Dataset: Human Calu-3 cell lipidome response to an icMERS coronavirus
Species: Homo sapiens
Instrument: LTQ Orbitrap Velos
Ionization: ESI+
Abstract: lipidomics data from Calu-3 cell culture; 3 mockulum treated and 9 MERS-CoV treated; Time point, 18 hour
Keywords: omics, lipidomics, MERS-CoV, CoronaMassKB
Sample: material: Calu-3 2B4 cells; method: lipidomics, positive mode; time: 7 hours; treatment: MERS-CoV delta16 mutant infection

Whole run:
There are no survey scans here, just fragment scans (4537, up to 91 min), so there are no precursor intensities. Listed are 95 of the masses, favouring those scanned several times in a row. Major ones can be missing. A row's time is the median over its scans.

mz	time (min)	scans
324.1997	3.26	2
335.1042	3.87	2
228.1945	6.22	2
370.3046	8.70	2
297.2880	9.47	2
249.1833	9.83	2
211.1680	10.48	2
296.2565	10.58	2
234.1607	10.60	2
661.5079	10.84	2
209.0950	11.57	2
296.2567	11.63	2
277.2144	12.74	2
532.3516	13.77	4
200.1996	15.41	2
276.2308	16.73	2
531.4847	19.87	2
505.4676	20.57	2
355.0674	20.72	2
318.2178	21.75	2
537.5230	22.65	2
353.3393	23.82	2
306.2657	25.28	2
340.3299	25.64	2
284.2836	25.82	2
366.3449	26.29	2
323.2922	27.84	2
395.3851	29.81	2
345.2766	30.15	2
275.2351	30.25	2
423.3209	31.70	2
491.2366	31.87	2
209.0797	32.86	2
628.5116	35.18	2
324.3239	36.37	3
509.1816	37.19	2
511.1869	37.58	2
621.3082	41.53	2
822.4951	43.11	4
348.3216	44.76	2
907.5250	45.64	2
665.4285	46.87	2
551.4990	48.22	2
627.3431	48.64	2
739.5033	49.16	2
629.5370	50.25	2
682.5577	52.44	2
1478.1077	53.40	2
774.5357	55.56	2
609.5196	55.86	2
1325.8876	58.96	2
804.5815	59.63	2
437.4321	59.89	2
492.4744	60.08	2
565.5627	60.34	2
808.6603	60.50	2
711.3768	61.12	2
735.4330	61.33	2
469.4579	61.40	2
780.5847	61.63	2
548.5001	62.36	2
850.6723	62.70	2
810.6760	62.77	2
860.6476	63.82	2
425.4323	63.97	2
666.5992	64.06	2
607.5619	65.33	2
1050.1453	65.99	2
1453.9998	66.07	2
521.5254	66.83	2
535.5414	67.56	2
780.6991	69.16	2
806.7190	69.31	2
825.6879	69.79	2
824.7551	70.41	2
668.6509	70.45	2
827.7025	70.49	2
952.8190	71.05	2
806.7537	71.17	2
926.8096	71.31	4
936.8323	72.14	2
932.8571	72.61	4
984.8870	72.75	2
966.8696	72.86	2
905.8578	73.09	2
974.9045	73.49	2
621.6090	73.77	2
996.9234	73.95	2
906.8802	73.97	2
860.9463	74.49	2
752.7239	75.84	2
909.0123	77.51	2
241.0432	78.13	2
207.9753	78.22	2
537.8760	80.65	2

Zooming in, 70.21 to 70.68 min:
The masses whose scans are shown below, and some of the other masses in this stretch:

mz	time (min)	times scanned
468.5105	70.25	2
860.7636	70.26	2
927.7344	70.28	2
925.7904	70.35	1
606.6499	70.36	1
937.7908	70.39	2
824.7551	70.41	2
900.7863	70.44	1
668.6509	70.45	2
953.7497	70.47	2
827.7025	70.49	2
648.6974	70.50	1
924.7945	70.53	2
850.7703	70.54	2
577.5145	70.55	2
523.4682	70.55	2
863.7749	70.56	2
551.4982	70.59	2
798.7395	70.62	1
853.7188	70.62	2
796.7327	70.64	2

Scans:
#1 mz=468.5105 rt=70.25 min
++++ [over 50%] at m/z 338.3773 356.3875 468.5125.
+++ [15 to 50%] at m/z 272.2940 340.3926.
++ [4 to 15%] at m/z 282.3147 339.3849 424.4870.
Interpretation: Likely formula C31H66NO ([M]+, ion C31H66NO+).
Fragment ions: 272.2940 = C17H38NO+; 282.3147 = C19H40N+; 338.3773 = C23H48N+; 340.3926 = C23H50N+; 356.3875 = C23H50NO+; 424.4870 = C29H62N+ (C2H4O lost); 468.5125 = C31H66NO+ precursor

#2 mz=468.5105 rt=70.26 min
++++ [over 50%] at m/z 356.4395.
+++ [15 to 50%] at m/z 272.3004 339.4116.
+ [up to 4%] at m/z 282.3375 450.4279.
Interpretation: Composition C31H66NO+; not identified further. A better scan would help confirm this.

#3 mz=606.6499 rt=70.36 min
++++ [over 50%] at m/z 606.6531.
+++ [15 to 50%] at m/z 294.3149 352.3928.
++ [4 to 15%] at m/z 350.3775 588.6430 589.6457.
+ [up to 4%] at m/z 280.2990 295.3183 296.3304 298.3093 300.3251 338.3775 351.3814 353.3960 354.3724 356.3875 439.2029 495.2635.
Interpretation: Best ion formula, uncertain: C41H84NO+.
Fragment ions: 294.3149 = C20H40N+; 296.3304 = C20H42N+; 298.3093 = C19H40NO+; 338.3775 = C23H48N+; 350.3775 = C24H48N+; 352.3928 = C24H50N+; 356.3875 = C23H50NO+; 588.6430 = C41H82N+ (H2O lost); 606.6531 = C41H84NO+ precursor
Candidates for C41H83NO [M+H]+, with the chance of each: 0.19 CCCCCCCCC=CCCCCCCCC[N+](C)([O-])CCCCCCCCCCCCCCCCCCCCCC (in silico); 0.81 none of these

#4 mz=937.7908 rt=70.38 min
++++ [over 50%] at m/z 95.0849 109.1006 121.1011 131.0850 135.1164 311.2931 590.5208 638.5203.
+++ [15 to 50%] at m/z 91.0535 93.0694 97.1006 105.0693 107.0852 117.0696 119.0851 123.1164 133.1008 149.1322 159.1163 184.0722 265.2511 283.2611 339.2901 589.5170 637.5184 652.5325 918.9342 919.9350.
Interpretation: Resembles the [M+NH4]+ spectrum of TG 57:7 (m/z 936.8015); the precursor differs by +N -CH. Ion C59H105N2O6+, neutral C59H101NO6. The link is tentative.
Fragment ions: 91.0535 = C7H7+; 93.0694 = C7H9+; 95.0849 = C7H11+; 97.1006 = C7H13+; 105.0693 = C8H9+; 107.0852 = C8H11+; 109.1006 = C8H13+; 117.0696 = C9H9+; 119.0851 = C9H11+; 121.1011 = C9H13+; 123.1164 = C9H15+; 131.0850 = C10H11+; 133.1008 = C10H13+; 135.1164 = C10H15+; 149.1322 = C11H17+; 159.1163 = C12H15+; 265.2511 = C18H33O+; 339.2901 = C24H37N+•; 589.5170 = C38H69O4+; 637.5184 = C42H69O4+

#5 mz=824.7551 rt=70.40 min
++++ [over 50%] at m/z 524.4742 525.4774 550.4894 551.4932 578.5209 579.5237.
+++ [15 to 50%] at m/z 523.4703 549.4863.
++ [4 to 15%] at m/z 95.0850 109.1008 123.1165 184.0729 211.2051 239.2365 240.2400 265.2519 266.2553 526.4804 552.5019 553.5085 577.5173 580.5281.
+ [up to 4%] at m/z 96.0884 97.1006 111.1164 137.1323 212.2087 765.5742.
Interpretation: Best ion formula, uncertain: C51H100NO6+. The selected precursor is its M+2 isotope peak.

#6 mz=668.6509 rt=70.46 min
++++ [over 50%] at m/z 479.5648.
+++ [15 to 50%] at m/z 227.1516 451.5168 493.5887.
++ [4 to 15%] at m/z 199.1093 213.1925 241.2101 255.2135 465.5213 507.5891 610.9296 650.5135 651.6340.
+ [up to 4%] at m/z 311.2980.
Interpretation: Best ion formula, uncertain: C42H86NO4+.

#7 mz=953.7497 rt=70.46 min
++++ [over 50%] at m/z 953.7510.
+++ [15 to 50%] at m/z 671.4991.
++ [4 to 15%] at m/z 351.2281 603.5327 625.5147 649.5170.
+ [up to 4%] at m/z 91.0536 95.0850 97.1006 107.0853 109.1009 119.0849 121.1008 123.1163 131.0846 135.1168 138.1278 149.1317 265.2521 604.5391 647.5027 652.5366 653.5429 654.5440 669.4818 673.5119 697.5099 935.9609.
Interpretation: Best ion formula, uncertain: C61H102NaO6+.
Fragment ions: 91.0536 = C7H7+; 95.0850 = C7H11+; 97.1006 = C7H13+; 107.0853 = C8H11+; 109.1009 = C8H13+; 119.0849 = C9H11+; 121.1008 = C9H13+; 123.1163 = C9H15+; 131.0846 = C10H11+; 135.1168 = C10H15+; 149.1317 = C11H17+; 265.2521 = C18H33O+; 351.2281 = C22H32NaO2+; 647.5027 = C43H67O4+; 669.4818 = C43H66NaO4+; 673.5119 = C43H70NaO4+; 953.7510 = C61H102NaO6+ precursor

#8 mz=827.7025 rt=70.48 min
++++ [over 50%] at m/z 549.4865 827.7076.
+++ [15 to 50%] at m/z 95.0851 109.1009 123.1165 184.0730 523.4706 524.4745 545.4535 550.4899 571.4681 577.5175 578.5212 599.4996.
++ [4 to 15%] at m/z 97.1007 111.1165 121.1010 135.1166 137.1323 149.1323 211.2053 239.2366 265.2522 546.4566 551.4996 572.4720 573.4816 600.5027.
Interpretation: Small ions: 149.1323 C11H17+, 137.1323 C10H17+, 135.1166 C10H15+, 123.1165 C9H15+, 121.1010 C9H13+, 111.1165 C8H15+, 109.1009 C8H13+, 97.1007 C7H13+, 95.0851 C7H11+.

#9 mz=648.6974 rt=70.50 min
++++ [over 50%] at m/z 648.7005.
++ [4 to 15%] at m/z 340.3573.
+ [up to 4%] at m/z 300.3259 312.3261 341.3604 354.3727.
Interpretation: [M+H]+ of C44H89NO; a weak lead is N-docosyldocosanamide, CCCCCCCCCCCCCCCCCCCCCCNC(=O)CCCCCCCCCCCCCCCCCCCCC or something close to it.
Fragment ions: 300.3259 = C19H42NO+; 312.3261 = C20H42NO+; 340.3573 = C22H46NO+; 354.3727 = C23H48NO+; 648.7005 = C44H90NO+ precursor

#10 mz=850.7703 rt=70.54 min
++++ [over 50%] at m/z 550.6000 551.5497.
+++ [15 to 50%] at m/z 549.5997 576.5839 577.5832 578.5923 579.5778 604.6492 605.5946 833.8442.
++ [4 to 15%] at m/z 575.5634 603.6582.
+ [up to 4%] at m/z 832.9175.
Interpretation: Best ion formula, uncertain: C53H102NO6+. The selected precursor is its M+2 isotope peak.

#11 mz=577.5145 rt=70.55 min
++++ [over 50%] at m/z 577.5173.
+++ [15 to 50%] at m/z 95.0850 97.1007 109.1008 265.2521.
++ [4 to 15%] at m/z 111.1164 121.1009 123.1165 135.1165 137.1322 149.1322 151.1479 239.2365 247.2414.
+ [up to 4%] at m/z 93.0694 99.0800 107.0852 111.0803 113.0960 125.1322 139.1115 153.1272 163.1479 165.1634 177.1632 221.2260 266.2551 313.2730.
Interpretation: Composition C37H69O4+; not identified further. Likely class: Glycerolipids.
Fragment ions: 93.0694 = C7H9+; 95.0850 = C7H11+; 97.1007 = C7H13+; 107.0852 = C8H11+; 109.1008 = C8H13+; 111.1164 = C8H15+; 121.1009 = C9H13+; 123.1165 = C9H15+; 125.1322 = C9H17+; 135.1165 = C10H15+; 137.1322 = C10H17+; 139.1115 = C9H15O+; 149.1322 = C11H17+; 151.1479 = C11H19+; 153.1272 = C10H17O+; 163.1479 = C12H19+; 165.1634 = C12H21+; 177.1632 = C13H21+; 221.2260 = C16H29+; 239.2365 = C16H31O+; 247.2414 = C18H31+; 265.2521 = C18H33O+; 577.5173 = C37H69O4+ precursor

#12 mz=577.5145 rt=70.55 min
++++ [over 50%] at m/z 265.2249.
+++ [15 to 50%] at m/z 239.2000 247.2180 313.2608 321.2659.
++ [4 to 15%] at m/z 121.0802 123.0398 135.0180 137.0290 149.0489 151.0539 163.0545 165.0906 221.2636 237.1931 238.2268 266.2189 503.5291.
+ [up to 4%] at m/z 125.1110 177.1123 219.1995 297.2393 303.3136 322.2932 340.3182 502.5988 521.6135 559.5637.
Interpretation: Best ion formula, uncertain: C37H69O4+. A better scan would help confirm this.

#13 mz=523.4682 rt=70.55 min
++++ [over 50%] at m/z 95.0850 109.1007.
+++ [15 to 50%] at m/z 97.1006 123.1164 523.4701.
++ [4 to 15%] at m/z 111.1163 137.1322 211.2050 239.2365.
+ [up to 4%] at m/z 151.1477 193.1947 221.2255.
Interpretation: Composition C33H63O4+; not identified further. Likely class: Glycerolipids.
Fragment ions: 95.0850 = C7H11+; 97.1006 = C7H13+; 109.1007 = C8H13+; 111.1163 = C8H15+; 123.1164 = C9H15+; 137.1322 = C10H17+; 211.2050 = C14H27O+; 239.2365 = C16H31O+; 523.4701 = C33H63O4+ precursor

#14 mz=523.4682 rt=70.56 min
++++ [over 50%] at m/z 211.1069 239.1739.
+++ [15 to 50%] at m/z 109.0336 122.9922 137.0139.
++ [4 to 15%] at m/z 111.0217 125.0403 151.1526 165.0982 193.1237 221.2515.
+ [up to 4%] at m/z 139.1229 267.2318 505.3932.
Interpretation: Composition C33H63O4+; not identified further. A better scan would help confirm this.

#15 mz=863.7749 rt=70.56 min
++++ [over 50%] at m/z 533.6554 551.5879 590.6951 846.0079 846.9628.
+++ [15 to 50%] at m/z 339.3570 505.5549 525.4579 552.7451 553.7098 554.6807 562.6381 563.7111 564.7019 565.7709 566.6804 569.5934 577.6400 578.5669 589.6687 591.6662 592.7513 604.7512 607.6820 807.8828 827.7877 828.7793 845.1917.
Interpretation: Best ion formula, uncertain: C53H103N2O6+. This ion alone may not settle the call.

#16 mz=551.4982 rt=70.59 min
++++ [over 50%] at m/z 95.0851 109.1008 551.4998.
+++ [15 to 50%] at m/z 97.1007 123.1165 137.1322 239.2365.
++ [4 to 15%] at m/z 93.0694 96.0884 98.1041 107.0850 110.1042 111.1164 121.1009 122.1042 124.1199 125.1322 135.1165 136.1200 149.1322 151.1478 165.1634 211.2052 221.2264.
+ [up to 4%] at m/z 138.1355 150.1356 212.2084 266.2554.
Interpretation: Small ions: 165.1634 C12H21+, 151.1478 C11H19+, 149.1322 C11H17+, 137.1322 C10H17+, 135.1165 C10H15+, 125.1322 C9H17+, 123.1165 C9H15+, 121.1009 C9H13+, 111.1164 C8H15+, 109.1008 C8H13+, 107.0850 C8H11+, 97.1007 C7H13+, 95.0851 C7H11+, 93.0694 C7H9+. Formula candidates: C35H67O4+ 0.43. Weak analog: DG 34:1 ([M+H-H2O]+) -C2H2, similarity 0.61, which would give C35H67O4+.

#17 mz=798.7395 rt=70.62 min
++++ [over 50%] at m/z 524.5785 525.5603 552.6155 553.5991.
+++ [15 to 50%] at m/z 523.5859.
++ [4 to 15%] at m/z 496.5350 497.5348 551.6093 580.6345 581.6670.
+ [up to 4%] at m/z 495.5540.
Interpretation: Best ion formula, uncertain: C49H98NO6+. The selected precursor is its M+2 isotope peak.

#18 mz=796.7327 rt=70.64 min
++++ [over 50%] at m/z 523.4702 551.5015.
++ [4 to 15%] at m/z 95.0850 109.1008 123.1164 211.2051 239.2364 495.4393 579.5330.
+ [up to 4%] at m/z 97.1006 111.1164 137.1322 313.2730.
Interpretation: triacylglycerol; TG 46:0; C49H94O6; [M+NH4]+.
Fragment ions: 95.0850 = C7H11+; 109.1008 = C8H13+; 123.1164 = C9H15+; 211.2051 = C14H27O+; 239.2364 = C16H31O+; 495.4393 = C31H59O4+; 523.4702 = C33H63O4+; 551.5015 = C35H67O4+; 579.5330 = C37H71O4+

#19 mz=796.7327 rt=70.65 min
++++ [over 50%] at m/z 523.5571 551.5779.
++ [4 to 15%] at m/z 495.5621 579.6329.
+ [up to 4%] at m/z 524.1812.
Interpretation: Best ion formula, uncertain: C49H98NO6+. A better scan would help confirm this.

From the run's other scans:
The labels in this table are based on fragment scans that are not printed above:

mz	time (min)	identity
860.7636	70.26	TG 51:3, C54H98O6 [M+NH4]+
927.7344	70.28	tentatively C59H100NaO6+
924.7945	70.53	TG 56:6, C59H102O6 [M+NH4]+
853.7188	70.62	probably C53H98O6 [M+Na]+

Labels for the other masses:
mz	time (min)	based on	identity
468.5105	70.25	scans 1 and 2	probably C31H66NO [M]+
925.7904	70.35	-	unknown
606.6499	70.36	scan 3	tentatively C41H84NO+
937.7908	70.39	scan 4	probably C59H101NO6 [M+NH4]+
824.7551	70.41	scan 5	perhaps an isotope peak of C51H100NO6+
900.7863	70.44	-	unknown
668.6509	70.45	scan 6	tentatively C42H86NO4+
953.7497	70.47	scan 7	tentatively C61H102NaO6+
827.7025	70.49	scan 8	unknown
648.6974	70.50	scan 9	tentatively N-docosyldocosanamide or an isomer, C44H89NO [M+H]+
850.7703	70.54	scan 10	perhaps an isotope peak of C53H102NO6+
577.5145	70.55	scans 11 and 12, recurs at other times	C37H69O4+ (perhaps background, or a peak's tail)
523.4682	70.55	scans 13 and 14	C33H63O4+
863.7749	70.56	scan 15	tentatively C53H103N2O6+
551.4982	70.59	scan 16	unknown
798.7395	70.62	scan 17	perhaps an isotope peak of C49H98NO6+
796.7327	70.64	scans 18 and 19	TG 46:0, C49H94O6 [M+NH4]+